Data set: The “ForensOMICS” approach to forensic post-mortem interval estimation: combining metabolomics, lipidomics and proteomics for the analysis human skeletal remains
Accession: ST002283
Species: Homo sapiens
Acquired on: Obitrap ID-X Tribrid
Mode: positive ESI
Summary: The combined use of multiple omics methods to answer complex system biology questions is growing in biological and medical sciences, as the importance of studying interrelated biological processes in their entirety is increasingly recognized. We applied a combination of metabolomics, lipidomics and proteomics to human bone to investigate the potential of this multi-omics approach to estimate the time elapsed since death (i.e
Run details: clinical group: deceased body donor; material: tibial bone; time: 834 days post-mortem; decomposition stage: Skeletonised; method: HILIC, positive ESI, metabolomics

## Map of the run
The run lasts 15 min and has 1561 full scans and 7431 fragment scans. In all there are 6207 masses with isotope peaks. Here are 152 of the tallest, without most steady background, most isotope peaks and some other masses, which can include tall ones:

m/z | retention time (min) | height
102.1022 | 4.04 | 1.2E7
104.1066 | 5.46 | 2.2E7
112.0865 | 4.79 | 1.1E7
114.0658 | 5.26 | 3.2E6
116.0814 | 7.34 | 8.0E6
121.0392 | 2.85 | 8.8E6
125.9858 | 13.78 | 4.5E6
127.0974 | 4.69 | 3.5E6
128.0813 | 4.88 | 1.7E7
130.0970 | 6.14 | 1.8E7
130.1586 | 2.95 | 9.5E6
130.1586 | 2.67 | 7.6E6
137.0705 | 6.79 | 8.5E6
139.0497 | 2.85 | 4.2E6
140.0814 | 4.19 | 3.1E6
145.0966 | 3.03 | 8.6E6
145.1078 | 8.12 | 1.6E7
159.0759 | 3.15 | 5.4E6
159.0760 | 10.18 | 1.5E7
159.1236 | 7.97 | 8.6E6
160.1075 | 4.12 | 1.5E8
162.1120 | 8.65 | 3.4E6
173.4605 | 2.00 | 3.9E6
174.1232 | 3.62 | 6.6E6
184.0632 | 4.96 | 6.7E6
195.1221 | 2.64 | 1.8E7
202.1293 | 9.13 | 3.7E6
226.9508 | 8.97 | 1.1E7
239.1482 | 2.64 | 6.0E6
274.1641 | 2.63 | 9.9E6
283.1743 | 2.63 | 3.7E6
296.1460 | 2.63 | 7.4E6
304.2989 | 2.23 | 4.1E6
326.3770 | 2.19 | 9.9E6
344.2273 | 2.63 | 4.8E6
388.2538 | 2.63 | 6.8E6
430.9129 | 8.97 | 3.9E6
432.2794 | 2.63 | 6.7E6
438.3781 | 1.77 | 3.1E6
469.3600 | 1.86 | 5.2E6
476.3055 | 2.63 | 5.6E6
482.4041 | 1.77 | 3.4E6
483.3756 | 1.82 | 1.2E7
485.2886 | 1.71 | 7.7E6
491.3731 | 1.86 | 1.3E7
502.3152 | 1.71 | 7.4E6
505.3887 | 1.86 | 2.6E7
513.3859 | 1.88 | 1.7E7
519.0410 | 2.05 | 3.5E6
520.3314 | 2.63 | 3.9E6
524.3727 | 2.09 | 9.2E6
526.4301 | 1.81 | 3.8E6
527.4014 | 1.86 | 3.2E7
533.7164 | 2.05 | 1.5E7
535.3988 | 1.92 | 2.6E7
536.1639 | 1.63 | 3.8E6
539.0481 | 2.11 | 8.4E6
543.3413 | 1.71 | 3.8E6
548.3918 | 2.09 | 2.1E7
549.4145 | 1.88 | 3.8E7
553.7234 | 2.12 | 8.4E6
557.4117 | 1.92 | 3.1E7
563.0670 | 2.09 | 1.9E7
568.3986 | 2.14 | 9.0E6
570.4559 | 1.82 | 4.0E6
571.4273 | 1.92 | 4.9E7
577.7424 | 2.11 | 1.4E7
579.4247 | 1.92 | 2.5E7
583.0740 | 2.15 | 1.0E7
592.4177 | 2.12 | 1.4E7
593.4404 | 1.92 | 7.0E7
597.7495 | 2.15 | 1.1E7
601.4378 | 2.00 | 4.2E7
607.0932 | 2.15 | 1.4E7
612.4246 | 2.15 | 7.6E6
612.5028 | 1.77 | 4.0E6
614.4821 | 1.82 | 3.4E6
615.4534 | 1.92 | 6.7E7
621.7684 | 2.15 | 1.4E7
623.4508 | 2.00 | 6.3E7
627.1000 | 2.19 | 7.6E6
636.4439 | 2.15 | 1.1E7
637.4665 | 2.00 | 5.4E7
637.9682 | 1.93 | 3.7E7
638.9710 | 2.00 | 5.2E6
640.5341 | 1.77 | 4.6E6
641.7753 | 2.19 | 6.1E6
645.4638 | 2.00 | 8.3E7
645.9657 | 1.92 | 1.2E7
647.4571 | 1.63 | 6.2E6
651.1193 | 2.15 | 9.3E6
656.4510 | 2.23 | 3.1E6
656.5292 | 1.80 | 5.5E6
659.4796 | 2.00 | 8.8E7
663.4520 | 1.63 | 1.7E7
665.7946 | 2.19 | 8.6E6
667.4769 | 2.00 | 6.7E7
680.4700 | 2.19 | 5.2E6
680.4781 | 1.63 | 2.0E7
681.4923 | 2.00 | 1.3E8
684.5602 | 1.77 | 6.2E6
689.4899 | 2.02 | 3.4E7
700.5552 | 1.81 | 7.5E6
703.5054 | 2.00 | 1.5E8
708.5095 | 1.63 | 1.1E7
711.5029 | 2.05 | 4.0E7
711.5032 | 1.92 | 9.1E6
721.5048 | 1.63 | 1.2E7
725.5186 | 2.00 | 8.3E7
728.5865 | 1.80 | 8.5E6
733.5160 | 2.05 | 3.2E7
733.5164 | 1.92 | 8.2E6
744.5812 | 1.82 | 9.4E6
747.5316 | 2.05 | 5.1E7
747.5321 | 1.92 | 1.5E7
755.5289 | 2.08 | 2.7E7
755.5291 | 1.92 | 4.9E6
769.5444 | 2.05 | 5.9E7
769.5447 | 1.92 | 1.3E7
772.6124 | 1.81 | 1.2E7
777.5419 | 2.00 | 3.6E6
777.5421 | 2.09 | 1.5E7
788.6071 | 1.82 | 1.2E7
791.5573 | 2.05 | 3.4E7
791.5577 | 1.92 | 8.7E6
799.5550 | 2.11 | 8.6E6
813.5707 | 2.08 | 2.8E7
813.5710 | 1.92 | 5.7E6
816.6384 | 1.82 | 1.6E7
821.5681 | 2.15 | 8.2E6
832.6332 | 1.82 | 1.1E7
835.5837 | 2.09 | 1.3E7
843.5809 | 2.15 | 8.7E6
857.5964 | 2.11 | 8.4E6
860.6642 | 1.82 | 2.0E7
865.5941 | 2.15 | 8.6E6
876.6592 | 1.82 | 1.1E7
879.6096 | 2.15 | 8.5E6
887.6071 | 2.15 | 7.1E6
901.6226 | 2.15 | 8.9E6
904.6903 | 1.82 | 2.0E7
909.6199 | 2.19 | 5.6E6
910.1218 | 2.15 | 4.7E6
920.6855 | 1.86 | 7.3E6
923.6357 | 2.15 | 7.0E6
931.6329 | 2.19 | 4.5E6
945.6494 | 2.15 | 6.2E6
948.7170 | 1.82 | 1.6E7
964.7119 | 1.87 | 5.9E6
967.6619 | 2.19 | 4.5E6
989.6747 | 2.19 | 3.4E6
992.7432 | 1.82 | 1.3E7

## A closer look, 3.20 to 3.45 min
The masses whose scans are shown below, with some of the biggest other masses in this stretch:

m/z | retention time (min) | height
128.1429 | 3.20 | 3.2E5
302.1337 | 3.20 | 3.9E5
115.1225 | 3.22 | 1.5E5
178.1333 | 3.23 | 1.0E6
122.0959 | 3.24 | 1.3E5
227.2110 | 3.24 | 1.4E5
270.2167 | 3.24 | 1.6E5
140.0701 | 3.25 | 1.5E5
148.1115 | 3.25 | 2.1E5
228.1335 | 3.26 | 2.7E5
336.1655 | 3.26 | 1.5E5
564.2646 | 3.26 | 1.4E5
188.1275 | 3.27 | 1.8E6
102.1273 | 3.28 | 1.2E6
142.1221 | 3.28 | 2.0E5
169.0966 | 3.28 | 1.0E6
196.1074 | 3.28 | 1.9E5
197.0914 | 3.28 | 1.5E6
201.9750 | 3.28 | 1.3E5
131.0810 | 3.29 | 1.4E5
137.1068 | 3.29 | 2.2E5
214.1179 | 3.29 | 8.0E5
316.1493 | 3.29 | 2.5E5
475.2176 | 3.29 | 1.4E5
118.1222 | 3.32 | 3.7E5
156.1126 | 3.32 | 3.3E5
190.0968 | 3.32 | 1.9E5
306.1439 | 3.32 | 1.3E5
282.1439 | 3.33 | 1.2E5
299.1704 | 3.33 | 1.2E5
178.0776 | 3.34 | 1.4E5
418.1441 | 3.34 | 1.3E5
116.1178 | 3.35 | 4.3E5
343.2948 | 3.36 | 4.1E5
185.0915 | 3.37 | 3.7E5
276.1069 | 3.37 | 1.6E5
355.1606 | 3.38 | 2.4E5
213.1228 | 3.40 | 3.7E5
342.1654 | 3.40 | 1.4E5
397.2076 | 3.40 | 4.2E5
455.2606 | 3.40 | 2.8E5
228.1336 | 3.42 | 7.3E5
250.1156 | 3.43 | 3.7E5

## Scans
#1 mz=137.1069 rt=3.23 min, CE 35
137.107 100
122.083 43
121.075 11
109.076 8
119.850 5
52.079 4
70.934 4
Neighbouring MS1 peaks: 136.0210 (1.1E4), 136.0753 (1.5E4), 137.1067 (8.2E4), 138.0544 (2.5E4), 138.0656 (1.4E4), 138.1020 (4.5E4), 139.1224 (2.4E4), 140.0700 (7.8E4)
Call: Likely formula C8H12N2 ([M+H]+, ion C8H13N2+). (p = 0.95). Class: Diazines.
Peak formulas, by exact mass:
- 137.107 C8H13N2+ precursor
- 122.083 C7H10N2+•
- 121.075 C7H9N2+ (CH4 lost)
- 109.076 C6H9N2+ (C2H4 lost)

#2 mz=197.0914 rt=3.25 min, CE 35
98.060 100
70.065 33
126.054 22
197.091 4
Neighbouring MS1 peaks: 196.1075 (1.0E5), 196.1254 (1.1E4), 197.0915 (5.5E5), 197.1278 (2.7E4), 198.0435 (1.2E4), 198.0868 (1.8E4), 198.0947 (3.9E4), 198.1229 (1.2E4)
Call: Ion formula C9H13N2O3+; adduct and structure open. (p = 0.99).
Ranked candidates for C9H14N2O4 [M+H-H2O]+:
- 2-[[2-(2-oxopyrrolidin-1-yl)acetyl]amino]propanoic acid, CC(NC(=O)CN1CCCC1=O)C(=O)O 23%
- other 77%
Peak formulas, by exact mass:
- 197.091 C9H13N2O3+ precursor
- 126.054 C6H8NO2+ (C3H5NO lost)
- 98.060 C5H8NO+ (C4H5NO2 lost)
- 70.065 C4H8N+

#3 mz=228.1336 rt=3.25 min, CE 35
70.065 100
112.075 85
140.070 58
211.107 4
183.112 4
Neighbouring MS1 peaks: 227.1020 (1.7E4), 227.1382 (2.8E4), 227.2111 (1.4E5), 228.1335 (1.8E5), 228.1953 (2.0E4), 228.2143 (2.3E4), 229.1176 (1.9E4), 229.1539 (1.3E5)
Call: Likely formula C10H17N3O3 ([M+H]+, ion C10H18N3O3+). (p = 0.98). Class: Carboxylic acids and derivatives.
Ranked candidates for C10H17N3O3 [M+H]+:
- CC(=O)N1CCCC1C(=O)NC(C)C(N)=O (in silico) 16%
- other 84%
Peak formulas, by exact mass:
- 140.070 C7H10NO2+ (C3H8N2O lost)
- 112.075 C6H10NO+
- 70.065 C4H8N+

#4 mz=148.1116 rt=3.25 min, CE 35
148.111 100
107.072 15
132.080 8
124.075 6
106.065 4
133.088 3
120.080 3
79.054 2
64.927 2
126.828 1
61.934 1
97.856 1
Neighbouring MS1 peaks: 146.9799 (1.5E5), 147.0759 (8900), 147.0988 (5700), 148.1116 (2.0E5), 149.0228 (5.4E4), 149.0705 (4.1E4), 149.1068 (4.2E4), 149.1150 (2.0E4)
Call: Ion formula C10H14N+; adduct and structure open. (p = 0.97).
Peak formulas, by exact mass:
- 148.111 C10H14N+ precursor
- 132.080 C9H10N+ (CH4 lost)
- 120.080 C8H10N+ (C2H4 lost)
- 107.072 C7H9N+•
- 106.065 C7H8N+ (C3H6 lost)
- 79.054 C6H7+ (C4H7N lost)

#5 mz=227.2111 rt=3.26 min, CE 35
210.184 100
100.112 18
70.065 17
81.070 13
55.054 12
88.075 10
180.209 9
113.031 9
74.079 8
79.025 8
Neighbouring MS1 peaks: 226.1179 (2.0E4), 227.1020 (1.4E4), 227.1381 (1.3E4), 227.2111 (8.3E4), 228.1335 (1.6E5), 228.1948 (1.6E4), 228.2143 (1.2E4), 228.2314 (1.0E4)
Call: Tentative composition C13H27N2O+. (p = 0.82).
Peak formulas, by exact mass:
- 210.184 C13H24NO+ (NH3 lost)
- 100.112 C6H14N+
- 88.075 C4H10NO+
- 81.070 C6H9+
- 70.065 C4H8N+
- 55.054 C4H7+

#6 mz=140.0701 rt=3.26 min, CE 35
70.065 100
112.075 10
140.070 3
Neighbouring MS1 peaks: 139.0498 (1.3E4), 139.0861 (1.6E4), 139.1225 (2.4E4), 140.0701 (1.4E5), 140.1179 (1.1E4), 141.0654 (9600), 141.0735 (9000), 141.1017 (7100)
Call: Ion formula C7H10NO2+; adduct and structure open. May be an in-source fragment. (p = 1.00).
Peak formulas, by exact mass:
- 140.070 C7H10NO2+ precursor
- 112.075 C6H10NO+ (CO lost)
- 70.065 C4H8N+ (C3H2O2 lost)

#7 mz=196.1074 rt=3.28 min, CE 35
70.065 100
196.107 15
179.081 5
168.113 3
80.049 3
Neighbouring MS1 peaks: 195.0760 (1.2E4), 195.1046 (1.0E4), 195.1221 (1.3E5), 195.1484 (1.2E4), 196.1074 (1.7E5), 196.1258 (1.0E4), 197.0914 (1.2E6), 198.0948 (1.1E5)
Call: Likely formula C9H13N3O2 ([M+H]+, ion C9H14N3O2+). (p = 0.71).
Peak formulas, by exact mass:
- 196.107 C9H14N3O2+ precursor
- 179.081 C9H11N2O2+ (NH3 lost)
- 70.065 C4H8N+

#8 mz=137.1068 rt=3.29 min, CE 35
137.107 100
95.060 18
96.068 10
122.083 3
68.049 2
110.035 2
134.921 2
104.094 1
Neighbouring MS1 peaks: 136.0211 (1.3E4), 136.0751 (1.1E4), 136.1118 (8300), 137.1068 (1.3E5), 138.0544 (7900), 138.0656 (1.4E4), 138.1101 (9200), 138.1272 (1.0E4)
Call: Ion formula C8H13N2+; adduct and structure open. (p = 1.00).
Peak formulas, by exact mass:
- 137.107 C8H13N2+ precursor
- 122.083 C7H10N2+•
- 95.060 C5H7N2+ (C3H6 lost)
- 68.049 C4H6N+ (C4H7N lost)

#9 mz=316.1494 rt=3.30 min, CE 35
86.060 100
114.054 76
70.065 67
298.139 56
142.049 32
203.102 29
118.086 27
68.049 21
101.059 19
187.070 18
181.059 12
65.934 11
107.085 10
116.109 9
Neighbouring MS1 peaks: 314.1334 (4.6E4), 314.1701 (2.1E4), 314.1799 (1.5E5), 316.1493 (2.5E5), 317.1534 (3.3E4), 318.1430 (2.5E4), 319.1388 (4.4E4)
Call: Likely formula C13H21N3O6 ([M+H]+, ion C13H22N3O6+). (p = 0.96).
Peak formulas, by exact mass:
- 298.139 C13H20N3O5+ (H2O lost)
- 203.102 C8H15N2O4+
- 187.070 C7H11N2O4+
- 181.059 C8H9N2O3+
- 142.049 C6H8NO3+
- 118.086 C5H12NO2+
- 114.054 C5H8NO2+
- 107.085 C8H11+
- 101.059 C5H9O2+
- 86.060 C4H8NO+
- 70.065 C4H8N+
- 68.049 C4H6N+

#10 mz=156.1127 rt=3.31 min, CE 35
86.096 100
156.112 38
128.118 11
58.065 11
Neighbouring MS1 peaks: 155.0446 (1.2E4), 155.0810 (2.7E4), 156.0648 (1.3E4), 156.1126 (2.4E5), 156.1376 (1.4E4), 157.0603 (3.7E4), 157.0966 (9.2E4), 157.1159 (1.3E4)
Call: Likely formula C7H13N3O ([M+H]+, ion C7H14N3O+). (p = 0.95).
Ranked candidates for C7H13N3O [M+H]+:
- 2-amino-4-butan-2-yl-1,4-dihydroimidazol-5-one, CCC(C)C1N=C(N)NC1=O 12%
- other 88%
Peak formulas, by exact mass:
- 156.112 C7H14N3O+ precursor
- 128.118 C6H14N3+ (CO lost)
- 86.096 C5H12N+ (C2H2N2O lost)
- 58.065 C3H8N+ (C4H6N2O lost)

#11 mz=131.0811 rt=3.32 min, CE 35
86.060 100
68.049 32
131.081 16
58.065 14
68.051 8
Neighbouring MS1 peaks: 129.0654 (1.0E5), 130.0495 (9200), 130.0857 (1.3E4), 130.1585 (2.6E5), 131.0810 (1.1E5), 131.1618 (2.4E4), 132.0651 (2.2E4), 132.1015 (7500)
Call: Likely formula C5H10N2O2 ([M+H]+, ion C5H11N2O2+). (p = 0.99).
Ranked candidates for C5H10N2O2 [M+H]+:
- 4-hydroxypyrrolidine-2-carboxamide, NC(=O)C1CC(O)CN1 28%
- N-(3-hydroxypyrrolidin-2-yl)formamide, O=CNC1NCCC1O 3%
- other 69%
Peak formulas, by exact mass:
- 131.081 C5H11N2O2+ precursor
- 86.060 C4H8NO+ (CH3NO lost)
- 68.049 C4H6N+ (CH5NO2 lost)
- 58.065 C3H8N+ (C2H3NO2 lost)

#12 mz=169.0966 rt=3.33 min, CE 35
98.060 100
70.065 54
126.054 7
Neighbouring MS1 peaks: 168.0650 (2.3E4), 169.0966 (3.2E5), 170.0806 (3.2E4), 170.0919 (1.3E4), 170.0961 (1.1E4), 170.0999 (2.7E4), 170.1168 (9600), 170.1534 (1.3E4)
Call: Ion formula C8H13N2O2+; adduct and structure open. (p = 1.00).
Peak formulas, by exact mass:
- 126.054 C6H8NO2+ (C2H5N lost)
- 98.060 C5H8NO+ (C3H5NO lost)
- 70.065 C4H8N+ (C4H5NO2 lost)

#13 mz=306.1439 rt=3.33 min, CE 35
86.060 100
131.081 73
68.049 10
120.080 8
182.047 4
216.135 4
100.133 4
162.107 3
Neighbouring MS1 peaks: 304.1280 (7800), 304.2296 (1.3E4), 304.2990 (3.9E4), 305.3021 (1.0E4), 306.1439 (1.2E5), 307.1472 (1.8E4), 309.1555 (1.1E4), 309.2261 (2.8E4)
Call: Likely formula C15H19N3O4 ([M+H]+, ion C15H20N3O4+). (p = 0.98).
Ranked candidates for C15H19N3O4 [M+H]+:
- NC(=O)C1CC(O)CN1C(=O)C(Cc1ccccc1)NC=O (in silico) 12%
- other 88%
Peak formulas, by exact mass:
- 131.081 C5H11N2O2+
- 120.080 C8H10N+
- 86.060 C4H8NO+
- 68.049 C4H6N+

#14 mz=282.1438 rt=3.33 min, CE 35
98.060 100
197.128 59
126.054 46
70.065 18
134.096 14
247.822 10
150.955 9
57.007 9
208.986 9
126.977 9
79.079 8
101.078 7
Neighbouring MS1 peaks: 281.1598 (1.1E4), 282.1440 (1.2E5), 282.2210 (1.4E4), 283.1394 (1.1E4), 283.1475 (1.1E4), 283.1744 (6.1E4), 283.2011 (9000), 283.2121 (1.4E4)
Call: Tentative composition C13H20N3O4+. (p = 0.71).
Ranked candidates for C13H21N3O5 [M+H-H2O]+:
- CC(C)C(NC(=O)C1CCCN1C=O)C(=O)NCC(=O)O (in silico) 23%
- other 77%
Peak formulas, by exact mass:
- 197.128 C10H17N2O2+ (C3H3NO2 lost)
- 134.096 C9H12N+
- 126.054 C6H8NO2+
- 98.060 C5H8NO+
- 70.065 C4H8N+

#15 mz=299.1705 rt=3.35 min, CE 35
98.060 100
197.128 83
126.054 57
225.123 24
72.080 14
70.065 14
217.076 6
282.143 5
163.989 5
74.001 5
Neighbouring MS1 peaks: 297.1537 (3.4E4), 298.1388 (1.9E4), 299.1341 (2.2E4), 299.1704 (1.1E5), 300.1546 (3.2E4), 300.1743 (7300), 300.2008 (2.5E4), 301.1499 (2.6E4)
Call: Likely formula C13H22N4O4 ([M+H]+, ion C13H23N4O4+). (p = 0.91).
Ranked candidates for C13H22N4O4 [M+H]+:
- CC(C)C(NC(=O)C1CCCN1C=O)C(=O)NCC(N)=O (in silico) 16%
- other 84%
Peak formulas, by exact mass:
- 282.143 C13H20N3O4+ (NH3 lost)
- 225.123 C11H17N2O3+ (C2H6N2O lost)
- 197.128 C10H17N2O2+
- 126.054 C6H8NO2+
- 98.060 C5H8NO+
- 72.080 C4H10N+
- 70.065 C4H8N+

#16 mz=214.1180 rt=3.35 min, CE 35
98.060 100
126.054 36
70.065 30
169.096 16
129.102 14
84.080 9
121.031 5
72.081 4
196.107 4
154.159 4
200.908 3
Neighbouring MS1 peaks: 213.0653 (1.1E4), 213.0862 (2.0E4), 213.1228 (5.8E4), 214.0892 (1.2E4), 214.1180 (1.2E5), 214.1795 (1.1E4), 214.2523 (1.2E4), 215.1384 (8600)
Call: Likely formula C9H15N3O3 ([M+H]+, ion C9H16N3O3+). (p = 0.90). Class: Carboxylic acids and derivatives.
Ranked candidates for C9H15N3O3 [M+H]+:
- CC(NC(=O)C1CCCN1C=O)C(N)=O (in silico) 13%
- 2-[[2-(2-oxopyrrolidin-1-yl)acetyl]amino]propanamide, CC(NC(=O)CN1CCCC1=O)C(N)=O 8%
- other 79%
Peak formulas, by exact mass:
- 169.096 C8H13N2O2+ (CH3NO lost)
- 129.102 C6H13N2O+ (C3H3NO2 lost)
- 126.054 C6H8NO2+ (C3H8N2O lost)
- 98.060 C5H8NO+
- 84.080 C5H10N+
- 70.065 C4H8N+

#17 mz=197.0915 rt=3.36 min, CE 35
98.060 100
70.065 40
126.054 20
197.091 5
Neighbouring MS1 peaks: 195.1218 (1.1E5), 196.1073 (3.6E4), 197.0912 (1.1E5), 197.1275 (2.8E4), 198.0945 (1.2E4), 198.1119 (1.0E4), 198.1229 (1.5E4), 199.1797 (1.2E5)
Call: Comes out with scan 16, and the two masses fit one molecule, C9H15N3O3, as [M+H]+ there and [M+H-NH3]+ here. That would make the ion C9H13N2O3+.
Peak formulas, by exact mass:
- 197.091 C9H13N2O3+ precursor
- 126.054 C6H8NO2+ (C3H5NO lost)
- 98.060 C5H8NO+ (C4H5NO2 lost)
- 70.065 C4H8N+

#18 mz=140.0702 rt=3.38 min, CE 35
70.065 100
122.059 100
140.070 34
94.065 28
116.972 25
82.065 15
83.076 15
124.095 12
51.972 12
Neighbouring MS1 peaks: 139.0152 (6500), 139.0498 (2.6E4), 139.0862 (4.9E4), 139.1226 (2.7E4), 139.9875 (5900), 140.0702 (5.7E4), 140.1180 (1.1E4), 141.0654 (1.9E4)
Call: Ion formula C7H10NO2+; adduct and structure open. (p = 1.00).
Peak formulas, by exact mass:
- 140.070 C7H10NO2+ precursor
- 122.059 C7H8NO+ (H2O lost)
- 94.065 C6H8N+ (CH2O2 lost)
- 82.065 C5H8N+ (C2H2O2 lost)
- 70.065 C4H8N+ (C3H2O2 lost)

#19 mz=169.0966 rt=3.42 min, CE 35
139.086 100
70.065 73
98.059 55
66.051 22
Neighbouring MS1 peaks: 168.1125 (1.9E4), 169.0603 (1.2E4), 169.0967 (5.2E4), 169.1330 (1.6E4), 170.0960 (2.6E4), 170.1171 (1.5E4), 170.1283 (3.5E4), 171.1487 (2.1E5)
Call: Likely formula C8H12N2O2 ([M+H]+, ion C8H13N2O2+). (p = 0.82).
Peak formulas, by exact mass:
- 139.086 C7H11N2O+ (CH2O lost)
- 98.059 C5H8NO+ (C3H5NO lost)
- 70.065 C4H8N+ (C4H5NO2 lost)

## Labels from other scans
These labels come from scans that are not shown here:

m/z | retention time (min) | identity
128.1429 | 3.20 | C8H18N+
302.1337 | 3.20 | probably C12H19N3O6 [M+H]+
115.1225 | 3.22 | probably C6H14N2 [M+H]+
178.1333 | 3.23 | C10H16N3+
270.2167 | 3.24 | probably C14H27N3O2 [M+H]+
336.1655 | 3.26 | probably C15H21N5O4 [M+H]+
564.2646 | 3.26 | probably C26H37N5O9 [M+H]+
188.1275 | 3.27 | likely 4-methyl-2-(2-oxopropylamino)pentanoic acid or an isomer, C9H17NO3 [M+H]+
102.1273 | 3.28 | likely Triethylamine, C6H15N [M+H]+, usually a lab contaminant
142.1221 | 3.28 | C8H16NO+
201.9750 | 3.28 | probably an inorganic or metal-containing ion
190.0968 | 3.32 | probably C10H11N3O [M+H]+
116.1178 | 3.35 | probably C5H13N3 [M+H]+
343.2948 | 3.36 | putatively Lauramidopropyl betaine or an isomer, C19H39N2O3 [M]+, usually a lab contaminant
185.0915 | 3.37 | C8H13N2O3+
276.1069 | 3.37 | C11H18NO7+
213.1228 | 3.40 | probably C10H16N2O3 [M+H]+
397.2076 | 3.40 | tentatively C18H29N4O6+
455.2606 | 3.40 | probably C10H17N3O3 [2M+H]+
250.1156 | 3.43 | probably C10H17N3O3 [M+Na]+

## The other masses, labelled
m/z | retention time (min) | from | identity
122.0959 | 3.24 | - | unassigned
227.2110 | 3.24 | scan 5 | tentatively C13H27N2O+
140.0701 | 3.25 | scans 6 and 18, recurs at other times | C7H10NO2+ (perhaps background, or a peak's tail)
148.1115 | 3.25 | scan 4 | C10H14N+
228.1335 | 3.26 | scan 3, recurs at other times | probably C10H17N3O3 [M+H]+ (perhaps background, or a peak's tail)
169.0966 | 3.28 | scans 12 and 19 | probably C8H12N2O2 [M+H]+
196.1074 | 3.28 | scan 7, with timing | probably [M+H-H2O]+ of the molecule that gives 214.1179 (C9H15N3O3)
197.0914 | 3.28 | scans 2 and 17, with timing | probably [M+H-NH3]+ of the molecule that gives 214.1179 (C9H15N3O3)
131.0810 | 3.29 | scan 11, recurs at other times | probably C5H10N2O2 [M+H]+ (perhaps background, or a peak's tail)
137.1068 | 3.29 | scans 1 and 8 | probably C8H12N2 [M+H]+
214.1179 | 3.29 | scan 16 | probably C9H15N3O3 [M+H]+
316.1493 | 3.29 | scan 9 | probably C13H21N3O6 [M+H]+
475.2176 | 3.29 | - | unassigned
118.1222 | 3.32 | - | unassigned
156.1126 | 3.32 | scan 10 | probably C7H13N3O [M+H]+
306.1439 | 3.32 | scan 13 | probably C15H19N3O4 [M+H]+
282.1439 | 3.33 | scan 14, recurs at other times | tentatively C13H20N3O4+ (perhaps background, or a peak's tail)
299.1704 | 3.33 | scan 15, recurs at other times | probably C13H22N4O4 [M+H]+ (perhaps background, or a peak's tail)
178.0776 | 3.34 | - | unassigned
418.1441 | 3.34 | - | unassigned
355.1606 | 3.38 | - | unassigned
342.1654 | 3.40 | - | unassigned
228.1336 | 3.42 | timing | probably [M+H]+ of the molecule that gives 250.1156 (C10H17N3O3)

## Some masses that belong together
- At 3.29 min, 3 masses probably come from one molecule, C9H15N3O3: 214.1179 [M+H]+, 196.1074 [M+H-H2O]+ and 197.0914 [M+H-NH3]+.
- At 3.43 min, 2 masses probably come from one molecule, C10H17N3O3: 250.1156 [M+Na]+ and 228.1336 [M+H]+.